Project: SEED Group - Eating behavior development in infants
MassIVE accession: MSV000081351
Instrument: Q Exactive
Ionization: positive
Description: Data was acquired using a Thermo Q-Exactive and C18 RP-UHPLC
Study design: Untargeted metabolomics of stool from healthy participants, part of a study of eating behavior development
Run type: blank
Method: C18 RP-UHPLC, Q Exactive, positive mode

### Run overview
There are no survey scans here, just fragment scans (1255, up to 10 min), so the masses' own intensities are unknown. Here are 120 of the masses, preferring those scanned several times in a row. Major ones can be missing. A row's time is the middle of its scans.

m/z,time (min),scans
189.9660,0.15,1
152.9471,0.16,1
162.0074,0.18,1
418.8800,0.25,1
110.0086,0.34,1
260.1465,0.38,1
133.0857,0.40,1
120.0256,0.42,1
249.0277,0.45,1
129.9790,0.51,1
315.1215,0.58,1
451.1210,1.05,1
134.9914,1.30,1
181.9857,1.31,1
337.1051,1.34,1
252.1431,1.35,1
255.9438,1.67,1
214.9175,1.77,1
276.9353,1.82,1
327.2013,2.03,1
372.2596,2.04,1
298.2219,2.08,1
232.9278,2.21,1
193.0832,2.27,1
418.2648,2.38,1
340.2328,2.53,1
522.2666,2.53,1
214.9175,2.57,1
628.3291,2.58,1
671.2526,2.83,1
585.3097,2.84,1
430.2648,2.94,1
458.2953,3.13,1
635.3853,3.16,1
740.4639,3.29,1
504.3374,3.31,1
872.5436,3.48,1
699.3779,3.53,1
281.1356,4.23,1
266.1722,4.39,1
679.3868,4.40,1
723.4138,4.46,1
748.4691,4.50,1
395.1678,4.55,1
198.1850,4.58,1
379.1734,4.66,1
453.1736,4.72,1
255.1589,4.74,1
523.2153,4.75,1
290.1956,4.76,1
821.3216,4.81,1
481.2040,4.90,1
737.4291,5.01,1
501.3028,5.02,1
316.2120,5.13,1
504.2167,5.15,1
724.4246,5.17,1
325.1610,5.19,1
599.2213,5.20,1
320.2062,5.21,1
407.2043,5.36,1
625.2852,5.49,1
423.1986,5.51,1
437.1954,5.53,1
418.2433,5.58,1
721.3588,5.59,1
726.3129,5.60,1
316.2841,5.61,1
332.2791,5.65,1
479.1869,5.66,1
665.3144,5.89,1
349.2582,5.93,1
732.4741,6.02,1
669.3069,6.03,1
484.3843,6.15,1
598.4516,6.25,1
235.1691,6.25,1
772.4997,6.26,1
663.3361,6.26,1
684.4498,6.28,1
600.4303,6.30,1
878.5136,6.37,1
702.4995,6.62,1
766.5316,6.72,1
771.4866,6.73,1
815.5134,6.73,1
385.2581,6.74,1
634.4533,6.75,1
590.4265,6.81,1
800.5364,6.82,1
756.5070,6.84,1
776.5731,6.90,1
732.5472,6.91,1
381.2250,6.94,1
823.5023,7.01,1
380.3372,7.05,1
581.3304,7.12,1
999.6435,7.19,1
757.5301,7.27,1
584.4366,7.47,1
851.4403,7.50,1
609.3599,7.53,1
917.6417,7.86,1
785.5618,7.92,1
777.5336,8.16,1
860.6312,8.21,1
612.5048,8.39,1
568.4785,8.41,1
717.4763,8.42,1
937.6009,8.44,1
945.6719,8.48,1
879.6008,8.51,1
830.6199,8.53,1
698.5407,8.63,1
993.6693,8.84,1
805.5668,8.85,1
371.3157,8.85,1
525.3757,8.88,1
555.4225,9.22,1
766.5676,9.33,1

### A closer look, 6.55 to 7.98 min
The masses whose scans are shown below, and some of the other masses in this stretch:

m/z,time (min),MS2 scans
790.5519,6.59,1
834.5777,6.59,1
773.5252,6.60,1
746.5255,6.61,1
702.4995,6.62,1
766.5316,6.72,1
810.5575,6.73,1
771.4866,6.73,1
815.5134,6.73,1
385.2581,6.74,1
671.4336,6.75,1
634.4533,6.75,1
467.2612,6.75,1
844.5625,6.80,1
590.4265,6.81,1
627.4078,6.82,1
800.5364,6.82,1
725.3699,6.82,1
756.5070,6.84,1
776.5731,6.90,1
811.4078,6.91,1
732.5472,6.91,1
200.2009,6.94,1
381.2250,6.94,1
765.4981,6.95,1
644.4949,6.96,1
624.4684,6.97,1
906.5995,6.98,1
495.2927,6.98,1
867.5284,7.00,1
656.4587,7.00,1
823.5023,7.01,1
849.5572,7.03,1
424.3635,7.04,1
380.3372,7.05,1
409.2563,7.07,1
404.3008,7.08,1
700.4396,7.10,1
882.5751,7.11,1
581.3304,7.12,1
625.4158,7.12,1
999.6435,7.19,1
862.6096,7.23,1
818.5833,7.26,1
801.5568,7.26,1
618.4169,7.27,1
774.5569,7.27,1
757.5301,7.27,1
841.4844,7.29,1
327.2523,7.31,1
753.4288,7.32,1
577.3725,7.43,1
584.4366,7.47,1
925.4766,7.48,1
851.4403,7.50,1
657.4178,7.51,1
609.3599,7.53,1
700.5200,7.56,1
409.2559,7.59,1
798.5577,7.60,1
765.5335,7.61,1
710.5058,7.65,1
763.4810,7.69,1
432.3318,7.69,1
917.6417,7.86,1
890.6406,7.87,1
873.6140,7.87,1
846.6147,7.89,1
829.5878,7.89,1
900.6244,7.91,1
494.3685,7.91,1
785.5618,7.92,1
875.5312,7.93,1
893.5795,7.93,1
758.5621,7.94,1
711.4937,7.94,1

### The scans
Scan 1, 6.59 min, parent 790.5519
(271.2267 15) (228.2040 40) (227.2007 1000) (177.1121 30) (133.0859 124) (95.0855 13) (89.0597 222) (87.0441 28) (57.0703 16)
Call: [M+NH4]+ of C38H76O15; probably CCCCCCCCCCCC(=O)OCCOCCOCCOCCOCCOCCOCCOCCOCCOCCOCCOCCOCCO or a near isomer.
Fragment ions: 89.0597 C4H9O2+; 227.2007 C14H27O2+

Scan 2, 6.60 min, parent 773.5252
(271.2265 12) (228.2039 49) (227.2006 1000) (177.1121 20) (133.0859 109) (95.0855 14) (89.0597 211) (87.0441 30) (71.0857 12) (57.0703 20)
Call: Comes out with scan 1, and together they fit one molecule, C38H76O15, as [M+NH4]+ there and [M+H]+ here. [M+H]+ of C38H76O15; probably CCCCCCCCCCCC(=O)OCCOCCOCCOCCOCCOCCOCCOCCOCCOCCOCCOCCOCCO or a near isomer.
Fragment ions: 89.0597 C4H9O2+; 227.2006 C14H27O2+

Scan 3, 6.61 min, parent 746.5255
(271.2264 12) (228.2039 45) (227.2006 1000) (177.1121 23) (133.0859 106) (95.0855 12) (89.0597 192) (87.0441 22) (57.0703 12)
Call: [M+NH4]+ of C36H72O14; probably CCCCCCCCCCCC(=O)OCCOCCOCCOCCOCCOCCOCCOCCOCCOCCOCCOCCO or a near isomer.
Fragment ions: 89.0597 C4H9O2+; 227.2006 C14H27O2+

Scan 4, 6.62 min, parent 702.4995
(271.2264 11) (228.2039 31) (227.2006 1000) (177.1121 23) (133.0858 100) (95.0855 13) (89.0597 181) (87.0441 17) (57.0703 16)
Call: [M+NH4]+ of C34H68O13; a weak lead is CCCCCCCCCCCC(=O)OCCOCCOCCOCCOCCOCCOCCOCCOCCOCCOCCO or something close to it.
Structure candidates for C34H68O13 [M+NH4]+, most likely first: 0.44 CCCCCCCCCCCC(=O)OCCOCCOCCOCCOCCOCCOCCOCCOCCOCCOCCO; 0.56 none of these
Fragment ions: 89.0597 C4H9O2+; 227.2006 C14H27O2+

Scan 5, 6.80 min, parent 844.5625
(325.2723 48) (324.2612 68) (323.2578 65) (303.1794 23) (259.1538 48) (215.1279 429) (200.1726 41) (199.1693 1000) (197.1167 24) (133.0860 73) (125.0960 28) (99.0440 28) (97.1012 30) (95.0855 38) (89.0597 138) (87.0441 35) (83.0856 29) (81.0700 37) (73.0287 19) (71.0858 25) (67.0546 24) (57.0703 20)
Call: Tentative composition C39H83NNaO16+. This ion alone may not settle the call.
Fragment ions: 89.0597 C4H9O2+; 199.1693 C12H23O2+; 215.1279 C11H19O4+; 259.1538 C13H23O5+; 323.2578 C20H35O3+

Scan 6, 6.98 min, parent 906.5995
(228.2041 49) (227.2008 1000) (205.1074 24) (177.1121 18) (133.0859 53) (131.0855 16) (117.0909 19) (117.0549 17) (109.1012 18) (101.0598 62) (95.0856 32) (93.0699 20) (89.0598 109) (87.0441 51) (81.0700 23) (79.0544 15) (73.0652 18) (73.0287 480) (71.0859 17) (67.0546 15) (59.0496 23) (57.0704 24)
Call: By mass alone: 101.0598 C5H9O2+, 89.0598 C4H9O2+, 87.0441 C4H7O2+, 73.0287 C3H5O2+. No confident formula. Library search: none.

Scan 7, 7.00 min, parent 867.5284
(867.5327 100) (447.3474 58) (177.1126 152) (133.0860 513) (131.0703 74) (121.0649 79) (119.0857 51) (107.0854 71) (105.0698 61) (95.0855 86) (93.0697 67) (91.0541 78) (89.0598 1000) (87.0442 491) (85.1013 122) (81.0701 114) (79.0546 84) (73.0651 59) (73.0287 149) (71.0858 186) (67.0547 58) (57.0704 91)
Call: By mass alone: 131.0703 C6H11O3+, 121.0649 C8H9O+, 119.0857 C9H11+, 107.0854 C8H11+, 105.0698 C8H9+, 95.0855 C7H11+, 93.0697 C7H9+, 91.0541 C7H7+, 89.0598 C4H9O2+, 87.0442 C4H7O2+, 85.1013 C6H13+, 81.0701 C6H9+, 79.0546 C6H7+, 73.0651 C4H9O+, 73.0287 C3H5O2+, 71.0858 C5H11+, 67.0547 C5H7+, 57.0704 C4H9+. No confident formula. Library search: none.

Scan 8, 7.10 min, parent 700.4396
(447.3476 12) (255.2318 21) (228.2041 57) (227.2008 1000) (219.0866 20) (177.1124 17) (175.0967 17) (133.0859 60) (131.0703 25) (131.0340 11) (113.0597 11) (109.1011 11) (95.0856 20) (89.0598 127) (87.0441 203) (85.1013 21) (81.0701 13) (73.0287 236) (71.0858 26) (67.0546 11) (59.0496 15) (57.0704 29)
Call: By mass alone: 89.0598 C4H9O2+, 87.0441 C4H7O2+, 73.0287 C3H5O2+. Candidate ion formulas, none certain: C33H67NO12P+ 0.29. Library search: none.

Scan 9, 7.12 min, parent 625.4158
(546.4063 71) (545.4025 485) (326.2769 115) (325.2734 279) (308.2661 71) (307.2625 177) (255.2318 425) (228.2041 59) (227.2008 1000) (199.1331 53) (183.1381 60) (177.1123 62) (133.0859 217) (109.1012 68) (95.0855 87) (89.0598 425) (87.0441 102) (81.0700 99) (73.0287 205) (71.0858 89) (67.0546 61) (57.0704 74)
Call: Tentative composition C31H61O12+.
Structure candidates for C31H60O12 [M+H]+, most likely first: 0.32 CCCCCCCCCCCC(=O)OCCOCCOCCOCCOCCOCCOCCOCCOCCC(=O)O; 0.14 CCCCCCCCCCCC(=O)OCCOCCOCCOCCOCCOCCOCCOCCOCC(=O)OC; 0.54 none of these
Fragment ions: 57.0704 C4H9+; 67.0546 C5H7+; 71.0858 C5H11+; 73.0287 C3H5O2+; 81.0700 C6H9+; 87.0441 C4H7O2+; 89.0598 C4H9O2+; 95.0855 C7H11+; 109.1012 C8H13+; 183.1381 C11H19O2+; 199.1331 C11H19O3+; 227.2008 C14H27O2+; 255.2318 C16H31O2+; 307.2625 C20H35O2+; 325.2734 C20H37O3+; 545.4025 C30H57O8+ (CH4O4 lost)

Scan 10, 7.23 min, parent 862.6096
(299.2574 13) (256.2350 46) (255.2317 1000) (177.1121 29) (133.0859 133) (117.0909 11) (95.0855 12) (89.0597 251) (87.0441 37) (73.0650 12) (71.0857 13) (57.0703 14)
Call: [M+NH4]+ of C42H84O16; probably CCCCCCCCCCCCCC(=O)OCCOCCOCCOCCOCCOCCOCCOCCOCCOCCOCCOCCOCCOCCO or a near isomer. Class: Fatty Acyls.
Fragment ions: 89.0597 C4H9O2+; 255.2317 C16H31O2+

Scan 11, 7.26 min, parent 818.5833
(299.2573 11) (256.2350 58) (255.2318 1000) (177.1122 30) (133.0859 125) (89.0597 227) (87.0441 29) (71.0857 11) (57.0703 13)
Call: [M+NH4]+ of C40H80O15; probably CCCCCCCCCCCCCC(=O)OCCOCCOCCOCCOCCOCCOCCOCCOCCOCCOCCOCCOCCO or a near isomer.
Fragment ions: 89.0597 C4H9O2+; 255.2318 C16H31O2+

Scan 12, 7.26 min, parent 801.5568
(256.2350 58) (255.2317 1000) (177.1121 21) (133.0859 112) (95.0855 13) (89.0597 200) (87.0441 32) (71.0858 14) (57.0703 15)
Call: Appears at about the same time as scan 11, and together they fit one molecule, C40H80O15, as [M+NH4]+ there and [M+H]+ here. [M+H]+ of C40H80O15; probably CCCCCCCCCCCCCC(=O)OCCOCCOCCOCCOCCOCCOCCOCCOCCOCCOCCOCCOCCO or a near isomer.
Fragment ions: 89.0597 C4H9O2+; 255.2317 C16H31O2+

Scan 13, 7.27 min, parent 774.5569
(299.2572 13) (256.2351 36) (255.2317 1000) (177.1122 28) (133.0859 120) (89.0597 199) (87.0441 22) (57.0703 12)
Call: [M+NH4]+ of C38H76O14; probably CCCCCCCCCCCCCC(=O)OCCOCCOCCOCCOCCOCCOCCOCCOCCOCCOCCOCCO or a near isomer.
Fragment ions: 89.0597 C4H9O2+; 255.2317 C16H31O2+

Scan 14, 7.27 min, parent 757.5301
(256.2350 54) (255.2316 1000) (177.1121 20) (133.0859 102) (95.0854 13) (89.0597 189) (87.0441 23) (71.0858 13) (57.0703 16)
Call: Comes out with scan 13, and together they fit one molecule, C38H76O14, as [M+NH4]+ there and [M+H]+ here. [M+H]+ of C38H76O14; probably CCCCCCCCCCCCCC(=O)OCCOCCOCCOCCOCCOCCOCCOCCOCCOCCOCCOCCO or a near isomer.
Fragment ions: 89.0597 C4H9O2+; 255.2316 C16H31O2+

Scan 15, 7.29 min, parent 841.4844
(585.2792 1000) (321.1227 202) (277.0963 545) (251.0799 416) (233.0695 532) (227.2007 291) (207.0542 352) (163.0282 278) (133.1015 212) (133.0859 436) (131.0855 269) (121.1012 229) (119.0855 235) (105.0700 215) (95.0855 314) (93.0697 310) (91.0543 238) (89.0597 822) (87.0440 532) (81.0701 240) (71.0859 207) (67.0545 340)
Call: By mass alone: 131.0855 C10H11+, 121.1012 C9H13+, 119.0855 C9H11+, 105.0700 C8H9+, 95.0855 C7H11+, 93.0697 C7H9+, 91.0543 C7H7+, 89.0597 C4H9O2+, 87.0440 C4H7O2+, 81.0701 C6H9+, 71.0859 C5H11+, 67.0545 C5H7+. No confident formula. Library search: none.

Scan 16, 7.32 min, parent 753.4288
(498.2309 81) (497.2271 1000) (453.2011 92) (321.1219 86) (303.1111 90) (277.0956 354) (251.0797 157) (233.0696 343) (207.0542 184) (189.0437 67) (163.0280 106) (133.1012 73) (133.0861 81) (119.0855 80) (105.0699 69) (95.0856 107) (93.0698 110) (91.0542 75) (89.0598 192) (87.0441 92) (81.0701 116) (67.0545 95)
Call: By mass alone: 119.0855 C9H11+, 105.0699 C8H9+, 95.0856 C7H11+, 93.0698 C7H9+, 91.0542 C7H7+, 89.0598 C4H9O2+, 87.0441 C4H7O2+, 81.0701 C6H9+, 67.0545 C5H7+. No confident formula. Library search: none.

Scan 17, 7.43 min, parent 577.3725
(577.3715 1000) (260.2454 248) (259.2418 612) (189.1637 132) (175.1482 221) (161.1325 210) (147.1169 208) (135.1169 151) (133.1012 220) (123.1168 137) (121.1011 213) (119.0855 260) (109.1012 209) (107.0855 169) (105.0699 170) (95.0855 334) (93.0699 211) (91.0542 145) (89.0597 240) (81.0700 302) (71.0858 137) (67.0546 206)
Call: C31H54NaO8+; most likely C31H54O8 as [M+Na]+. No structure assigned. This ion alone may not settle the call.
Fragment ions: 67.0546 C5H7+; 71.0858 C5H11+; 81.0700 C6H9+; 91.0542 C7H7+; 93.0699 C7H9+; 95.0855 C7H11+; 105.0699 C8H9+; 107.0855 C8H11+; 109.1012 C8H13+; 119.0855 C9H11+; 121.1011 C9H13+; 123.1168 C9H15+; 135.1169 C10H15+; 147.1169 C11H15+; 161.1325 C12H17+; 175.1482 C13H19+; 189.1637 C14H21+; 259.2418 C19H31+; 577.3715 C31H54NaO8+ (precursor)

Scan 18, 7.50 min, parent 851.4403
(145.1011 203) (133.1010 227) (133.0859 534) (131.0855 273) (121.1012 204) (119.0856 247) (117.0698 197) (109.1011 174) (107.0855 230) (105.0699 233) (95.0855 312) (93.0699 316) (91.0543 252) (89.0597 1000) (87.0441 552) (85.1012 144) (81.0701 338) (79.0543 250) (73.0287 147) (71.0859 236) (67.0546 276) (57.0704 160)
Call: By mass alone: 145.1011 C11H13+, 131.0855 C10H11+, 121.1012 C9H13+, 119.0856 C9H11+, 117.0698 C9H9+, 109.1011 C8H13+, 107.0855 C8H11+, 105.0699 C8H9+, 95.0855 C7H11+, 93.0699 C7H9+, 91.0543 C7H7+, 89.0597 C4H9O2+, 87.0441 C4H7O2+, 85.1012 C6H13+, 81.0701 C6H9+, 79.0543 C6H7+, 73.0287 C3H5O2+, 71.0859 C5H11+, 67.0546 C5H7+, 57.0704 C4H9+. No confident formula. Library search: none.

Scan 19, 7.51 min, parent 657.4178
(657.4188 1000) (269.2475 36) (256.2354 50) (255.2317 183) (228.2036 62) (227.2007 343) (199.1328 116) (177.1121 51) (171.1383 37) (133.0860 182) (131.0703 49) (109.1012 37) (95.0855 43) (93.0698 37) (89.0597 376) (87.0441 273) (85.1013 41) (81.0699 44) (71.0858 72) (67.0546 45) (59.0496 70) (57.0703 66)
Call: C33H62NaO11+; most likely C33H62O11 as [M+Na]+. No structure assigned. This ion alone may not settle the call.
Fragment ions: 57.0703 C4H9+; 59.0496 C3H7O+; 67.0546 C5H7+; 71.0858 C5H11+; 81.0699 C6H9+; 85.1013 C6H13+; 87.0441 C4H7O2+; 89.0597 C4H9O2+; 93.0698 C7H9+; 95.0855 C7H11+; 109.1012 C8H13+; 131.0703 C6H11O3+; 171.1383 C10H19O2+; 199.1328 C11H19O3+; 227.2007 C14H27O2+; 255.2317 C16H31O2+; 269.2475 C17H33O2+; 657.4188 C33H62NaO11+ (precursor)

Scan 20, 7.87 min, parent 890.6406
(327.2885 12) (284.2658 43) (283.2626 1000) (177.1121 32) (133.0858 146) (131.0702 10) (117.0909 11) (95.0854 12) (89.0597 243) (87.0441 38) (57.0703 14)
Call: [M+NH4]+ of C44H88O16; probably CCCCCCCCCCCCCCCC(=O)OCCOCCOCCOCCOCCOCCOCCOCCOCCOCCOCCOCCOCCOCCO or a near isomer.
Fragment ions: 89.0597 C4H9O2+; 283.2626 C18H35O2+

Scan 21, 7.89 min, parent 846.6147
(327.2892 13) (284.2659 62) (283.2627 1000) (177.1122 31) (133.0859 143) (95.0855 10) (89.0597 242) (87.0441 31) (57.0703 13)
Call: [M+NH4]+ of C42H84O15; a weak lead is CCCCCCCCCCCCCCCC(=O)OCCOCCOCCOCCOCCOCCOCCOCCOCCOCCOCCOCCOCCO or something close to it. Class: Fatty Acyls.
Fragment ions: 89.0597 C4H9O2+; 283.2627 C18H35O2+

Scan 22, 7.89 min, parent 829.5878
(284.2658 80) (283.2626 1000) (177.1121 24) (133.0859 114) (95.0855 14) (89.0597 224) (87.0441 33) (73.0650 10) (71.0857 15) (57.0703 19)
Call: Elutes with scan 21, and the two masses fit one molecule, C42H84O15, as [M+NH4]+ there and [M+H]+ here. [M+H]+ of C42H84O15; a weak lead is CCCCCCCCCCCCCCCC(=O)OCCOCCOCCOCCOCCOCCOCCOCCOCCOCCOCCOCCOCCO or something close to it.
Fragment ions: 89.0597 C4H9O2+; 283.2626 C18H35O2+

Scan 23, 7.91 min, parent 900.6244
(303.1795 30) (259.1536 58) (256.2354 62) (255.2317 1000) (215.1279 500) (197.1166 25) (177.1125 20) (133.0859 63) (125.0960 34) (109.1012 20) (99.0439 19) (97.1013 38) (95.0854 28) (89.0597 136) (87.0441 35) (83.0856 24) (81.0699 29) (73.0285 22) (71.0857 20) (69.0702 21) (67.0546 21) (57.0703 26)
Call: C45H90NO16+; most likely C45H86O16 as [M+NH4]+. No structure assigned.
Structure candidates for C45H86O16 [M+NH4]+, most likely first: 0.17 CCCCCCCCCCCCCC(=O)OCCOCCOCCOCCOCCOCCOCCOCCOCCOCCOCCOC(=O)CCCCCCCC(=O)O (in silico); 0.83 none of these
Fragment ions: 89.0597 C4H9O2+; 215.1279 C11H19O4+; 255.2317 C16H31O2+; 259.1536 C13H23O5+

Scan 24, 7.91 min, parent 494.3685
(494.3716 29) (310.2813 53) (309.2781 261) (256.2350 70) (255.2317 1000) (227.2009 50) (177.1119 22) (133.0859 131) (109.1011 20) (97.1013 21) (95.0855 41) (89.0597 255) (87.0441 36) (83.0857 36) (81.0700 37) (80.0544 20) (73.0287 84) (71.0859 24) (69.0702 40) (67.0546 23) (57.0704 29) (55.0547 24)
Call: By mass alone: 89.0597 C4H9O2+, 73.0287 C3H5O2+. Candidate ion formulas, none certain: C25H52NO8+ 0.40. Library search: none.

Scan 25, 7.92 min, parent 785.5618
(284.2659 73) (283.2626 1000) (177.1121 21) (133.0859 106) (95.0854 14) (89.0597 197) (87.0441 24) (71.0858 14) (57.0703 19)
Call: [M+H]+ of C40H80O14; probably CCCCCCCCCCCCCCCC(=O)OCCOCCOCCOCCOCCOCCOCCOCCOCCOCCOCCOCCO or a near isomer.
Fragment ions: 89.0597 C4H9O2+; 283.2626 C18H35O2+

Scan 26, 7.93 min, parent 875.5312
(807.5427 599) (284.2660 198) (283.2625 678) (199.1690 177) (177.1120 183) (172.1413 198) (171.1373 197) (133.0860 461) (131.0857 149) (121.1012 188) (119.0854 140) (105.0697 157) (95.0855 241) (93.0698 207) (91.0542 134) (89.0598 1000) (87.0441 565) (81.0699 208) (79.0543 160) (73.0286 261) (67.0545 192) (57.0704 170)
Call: By mass alone: 131.0857 C10H11+, 121.1012 C9H13+, 119.0854 C9H11+, 105.0697 C8H9+, 95.0855 C7H11+, 93.0698 C7H9+, 91.0542 C7H7+, 89.0598 C4H9O2+, 87.0441 C4H7O2+, 81.0699 C6H9+, 79.0543 C6H7+, 73.0286 C3H5O2+, 67.0545 C5H7+, 57.0704 C4H9+. No confident formula. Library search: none.

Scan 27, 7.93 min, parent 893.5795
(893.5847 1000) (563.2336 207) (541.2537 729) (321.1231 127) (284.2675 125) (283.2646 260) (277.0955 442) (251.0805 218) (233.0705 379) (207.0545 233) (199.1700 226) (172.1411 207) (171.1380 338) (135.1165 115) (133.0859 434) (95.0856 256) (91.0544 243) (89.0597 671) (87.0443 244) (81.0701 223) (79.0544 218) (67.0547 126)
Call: Tentative composition C44H86NaO16+. This ion alone may not settle the call.
Fragment ions: 67.0547 C5H7+; 79.0544 C6H7+; 81.0701 C6H9+; 87.0443 C4H7O2+; 89.0597 C4H9O2+; 91.0544 C7H7+; 95.0856 C7H11+; 135.1165 C10H15+; 171.1380 C10H19O2+; 199.1700 C12H23O2+; 893.5847 C44H86NaO16+ (precursor)

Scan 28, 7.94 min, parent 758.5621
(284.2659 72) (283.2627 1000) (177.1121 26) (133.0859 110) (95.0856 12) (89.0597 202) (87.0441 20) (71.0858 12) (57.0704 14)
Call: [M+NH4]+ of C38H76O13; a weak lead is CCCCCCCCCCCCCCCC(=O)OCCOCCOCCOCCOCCOCCOCCOCCOCCOCCOCCO or something close to it.
Structure candidates for C38H76O13 [M+NH4]+, most likely first: 0.42 CCCCCCCCCCCCCCCC(=O)OCCOCCOCCOCCOCCOCCOCCOCCOCCOCCOCCO; 0.58 none of these
Fragment ions: 89.0597 C4H9O2+; 283.2627 C18H35O2+

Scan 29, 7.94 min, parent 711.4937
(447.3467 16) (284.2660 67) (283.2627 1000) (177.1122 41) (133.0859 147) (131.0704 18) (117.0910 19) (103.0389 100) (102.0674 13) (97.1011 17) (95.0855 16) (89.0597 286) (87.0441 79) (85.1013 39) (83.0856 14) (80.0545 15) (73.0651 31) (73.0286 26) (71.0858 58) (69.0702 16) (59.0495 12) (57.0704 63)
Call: By mass alone: 103.0389 C4H7O3+, 89.0597 C4H9O2+, 87.0441 C4H7O2+, 71.0858 C5H11+, 57.0704 C4H9+. Candidate ion formulas, none certain: C40H72O8P+ 0.23. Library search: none.

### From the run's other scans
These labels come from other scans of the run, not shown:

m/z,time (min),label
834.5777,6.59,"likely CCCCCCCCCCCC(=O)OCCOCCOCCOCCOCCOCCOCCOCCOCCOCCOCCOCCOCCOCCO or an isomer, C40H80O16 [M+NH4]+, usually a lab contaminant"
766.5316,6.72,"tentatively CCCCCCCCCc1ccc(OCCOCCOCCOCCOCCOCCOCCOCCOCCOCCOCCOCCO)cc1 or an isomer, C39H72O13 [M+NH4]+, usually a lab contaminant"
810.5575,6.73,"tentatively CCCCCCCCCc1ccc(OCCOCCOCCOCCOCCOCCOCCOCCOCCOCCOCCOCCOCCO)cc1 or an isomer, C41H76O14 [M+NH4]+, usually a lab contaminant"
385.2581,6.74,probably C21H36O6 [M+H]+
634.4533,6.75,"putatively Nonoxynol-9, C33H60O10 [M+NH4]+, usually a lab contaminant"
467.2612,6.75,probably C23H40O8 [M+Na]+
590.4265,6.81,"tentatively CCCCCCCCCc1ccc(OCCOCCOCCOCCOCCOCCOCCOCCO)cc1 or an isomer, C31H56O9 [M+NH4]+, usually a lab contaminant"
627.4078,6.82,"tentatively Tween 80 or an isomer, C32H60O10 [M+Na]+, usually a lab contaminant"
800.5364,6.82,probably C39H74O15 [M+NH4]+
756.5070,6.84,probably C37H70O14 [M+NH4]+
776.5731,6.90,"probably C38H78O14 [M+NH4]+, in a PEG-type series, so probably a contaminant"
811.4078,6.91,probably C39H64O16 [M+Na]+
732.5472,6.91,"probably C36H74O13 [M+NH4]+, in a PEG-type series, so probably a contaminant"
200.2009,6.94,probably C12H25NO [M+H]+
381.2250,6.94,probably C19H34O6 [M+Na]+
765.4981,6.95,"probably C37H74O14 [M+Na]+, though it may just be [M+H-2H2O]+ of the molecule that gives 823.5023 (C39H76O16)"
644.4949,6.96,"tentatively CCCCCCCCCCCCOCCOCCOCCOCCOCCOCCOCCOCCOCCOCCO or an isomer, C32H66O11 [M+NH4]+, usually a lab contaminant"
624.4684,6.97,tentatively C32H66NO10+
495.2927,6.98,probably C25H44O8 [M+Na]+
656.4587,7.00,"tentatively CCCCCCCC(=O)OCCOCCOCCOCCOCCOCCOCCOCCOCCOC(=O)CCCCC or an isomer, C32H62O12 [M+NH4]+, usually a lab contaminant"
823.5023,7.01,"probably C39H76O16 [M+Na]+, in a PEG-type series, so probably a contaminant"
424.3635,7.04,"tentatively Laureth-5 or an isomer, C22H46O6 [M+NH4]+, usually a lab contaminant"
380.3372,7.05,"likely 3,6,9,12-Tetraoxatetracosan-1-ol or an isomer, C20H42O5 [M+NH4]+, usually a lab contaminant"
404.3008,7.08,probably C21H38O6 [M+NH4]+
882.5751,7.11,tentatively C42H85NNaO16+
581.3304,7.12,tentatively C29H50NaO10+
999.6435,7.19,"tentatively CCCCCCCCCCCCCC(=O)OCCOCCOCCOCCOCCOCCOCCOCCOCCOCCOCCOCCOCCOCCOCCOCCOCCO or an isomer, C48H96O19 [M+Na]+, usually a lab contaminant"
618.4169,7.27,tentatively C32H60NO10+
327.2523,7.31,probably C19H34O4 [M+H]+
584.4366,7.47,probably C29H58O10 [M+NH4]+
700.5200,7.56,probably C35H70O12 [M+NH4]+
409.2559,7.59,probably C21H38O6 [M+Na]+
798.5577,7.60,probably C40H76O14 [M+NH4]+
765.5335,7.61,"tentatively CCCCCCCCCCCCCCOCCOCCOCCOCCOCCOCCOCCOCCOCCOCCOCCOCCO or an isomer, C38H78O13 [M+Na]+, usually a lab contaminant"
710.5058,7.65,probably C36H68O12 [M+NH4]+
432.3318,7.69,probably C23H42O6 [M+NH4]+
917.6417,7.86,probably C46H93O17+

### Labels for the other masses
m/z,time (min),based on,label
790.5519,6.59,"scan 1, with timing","probably [M+NH4]+ of the molecule that gives 773.5252 (C38H76O15), usually a lab contaminant"
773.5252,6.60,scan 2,"likely CCCCCCCCCCCC(=O)OCCOCCOCCOCCOCCOCCOCCOCCOCCOCCOCCOCCOCCO or an isomer, C38H76O15 [M+H]+, usually a lab contaminant"
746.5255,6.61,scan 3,"likely CCCCCCCCCCCC(=O)OCCOCCOCCOCCOCCOCCOCCOCCOCCOCCOCCOCCO or an isomer, C36H72O14 [M+NH4]+, usually a lab contaminant"
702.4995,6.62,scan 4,"tentatively CCCCCCCCCCCC(=O)OCCOCCOCCOCCOCCOCCOCCOCCOCCOCCOCCO or an isomer, C34H68O13 [M+NH4]+, usually a lab contaminant"
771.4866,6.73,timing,"probably [M+Na]+ of the molecule that gives 766.5316 (C39H72O13), usually a lab contaminant"
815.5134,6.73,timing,"probably [M+Na]+ of the molecule that gives 810.5575 (C41H76O14), usually a lab contaminant"
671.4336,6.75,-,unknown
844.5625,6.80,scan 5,tentatively C39H83NNaO16+
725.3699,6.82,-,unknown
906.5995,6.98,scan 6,unknown
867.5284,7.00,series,"probably a PEG-type polymer or detergent, one of a series with steps of C2H4O"
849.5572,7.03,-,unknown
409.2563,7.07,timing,probably [M+Na]+ of the molecule that gives 404.3008 (C21H38O6)
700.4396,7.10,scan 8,unknown
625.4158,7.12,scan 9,tentatively C31H61O12+
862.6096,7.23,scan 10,"likely CCCCCCCCCCCCCC(=O)OCCOCCOCCOCCOCCOCCOCCOCCOCCOCCOCCOCCOCCOCCO or an isomer, C42H84O16 [M+NH4]+, usually a lab contaminant"
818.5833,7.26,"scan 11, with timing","probably [M+NH4]+ of the molecule that gives 801.5568 (C40H80O15), usually a lab contaminant"
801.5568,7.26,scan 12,"likely CCCCCCCCCCCCCC(=O)OCCOCCOCCOCCOCCOCCOCCOCCOCCOCCOCCOCCOCCO or an isomer, C40H80O15 [M+H]+, usually a lab contaminant"
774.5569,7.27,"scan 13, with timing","probably [M+NH4]+ of the molecule that gives 757.5301 (C38H76O14), usually a lab contaminant"
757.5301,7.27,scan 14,"likely CCCCCCCCCCCCCC(=O)OCCOCCOCCOCCOCCOCCOCCOCCOCCOCCOCCOCCO or an isomer, C38H76O14 [M+H]+, usually a lab contaminant"
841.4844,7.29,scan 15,unknown
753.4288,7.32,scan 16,unknown
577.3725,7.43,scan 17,probably C31H54O8 [M+Na]+
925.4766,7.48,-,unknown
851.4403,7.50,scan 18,unknown
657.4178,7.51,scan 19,probably C33H62O11 [M+Na]+
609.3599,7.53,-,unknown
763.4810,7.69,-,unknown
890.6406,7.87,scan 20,"likely CCCCCCCCCCCCCCCC(=O)OCCOCCOCCOCCOCCOCCOCCOCCOCCOCCOCCOCCOCCOCCO or an isomer, C44H88O16 [M+NH4]+, usually a lab contaminant"
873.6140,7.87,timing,"probably [M+H]+ of the molecule that gives 890.6406 (C44H88O16), usually a lab contaminant"
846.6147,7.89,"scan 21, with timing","probably [M+NH4]+ of the molecule that gives 829.5878 (C42H84O15), usually a lab contaminant"
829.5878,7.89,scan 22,"tentatively CCCCCCCCCCCCCCCC(=O)OCCOCCOCCOCCOCCOCCOCCOCCOCCOCCOCCOCCOCCO or an isomer, C42H84O15 [M+H]+, usually a lab contaminant"
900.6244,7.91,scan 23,probably C45H86O16 [M+NH4]+
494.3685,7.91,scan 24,unknown
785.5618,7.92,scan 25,"likely CCCCCCCCCCCCCCCC(=O)OCCOCCOCCOCCOCCOCCOCCOCCOCCOCCOCCOCCO or an isomer, C40H80O14 [M+H]+, usually a lab contaminant"
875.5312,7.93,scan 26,unknown
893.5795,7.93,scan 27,tentatively C44H86NaO16+
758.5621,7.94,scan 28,"tentatively CCCCCCCCCCCCCCCC(=O)OCCOCCOCCOCCOCCOCCOCCOCCOCCOCCOCCO or an isomer, C38H76O13 [M+NH4]+, usually a lab contaminant"
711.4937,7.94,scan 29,unknown

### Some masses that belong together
- At 6.60 min, 2 masses probably come from one molecule, likely CCCCCCCCCCCC(=O)OCCOCCOCCOCCOCCOCCOCCOCCOCCOCCOCCOCCOCCO or an isomer (C38H76O15), usually a lab contaminant: 773.5252 [M+H]+ and 790.5519 [M+NH4]+.
- At 6.72 min, 2 masses probably come from one molecule, tentatively CCCCCCCCCc1ccc(OCCOCCOCCOCCOCCOCCOCCOCCOCCOCCOCCOCCO)cc1 or an isomer (C39H72O13), usually a lab contaminant: 766.5316 [M+NH4]+ and 771.4866 [M+Na]+.
- At 6.73 min, 2 masses probably come from one molecule, tentatively CCCCCCCCCc1ccc(OCCOCCOCCOCCOCCOCCOCCOCCOCCOCCOCCOCCOCCO)cc1 or an isomer (C41H76O14), usually a lab contaminant: 810.5575 [M+NH4]+ and 815.5134 [M+Na]+.
- At 7.08 min, 2 masses probably come from one molecule, C21H38O6: 404.3008 [M+NH4]+ and 409.2563 [M+Na]+.
- At 7.26 min, 2 masses probably come from one molecule, likely CCCCCCCCCCCCCC(=O)OCCOCCOCCOCCOCCOCCOCCOCCOCCOCCOCCOCCOCCO or an isomer (C40H80O15), usually a lab contaminant: 801.5568 [M+H]+ and 818.5833 [M+NH4]+.
- At 7.27 min, 2 masses probably come from one molecule, likely CCCCCCCCCCCCCC(=O)OCCOCCOCCOCCOCCOCCOCCOCCOCCOCCOCCOCCO or an isomer (C38H76O14), usually a lab contaminant: 757.5301 [M+H]+ and 774.5569 [M+NH4]+.
- At 7.87 min, 2 masses probably come from one molecule, likely CCCCCCCCCCCCCCCC(=O)OCCOCCOCCOCCOCCOCCOCCOCCOCCOCCOCCOCCOCCOCCO or an isomer (C44H88O16), usually a lab contaminant: 890.6406 [M+NH4]+ and 873.6140 [M+H]+.
- At 7.89 min, 2 masses probably come from one molecule, tentatively CCCCCCCCCCCCCCCC(=O)OCCOCCOCCOCCOCCOCCOCCOCCOCCOCCOCCOCCOCCO or an isomer (C42H84O15), usually a lab contaminant: 829.5878 [M+H]+ and 846.6147 [M+NH4]+.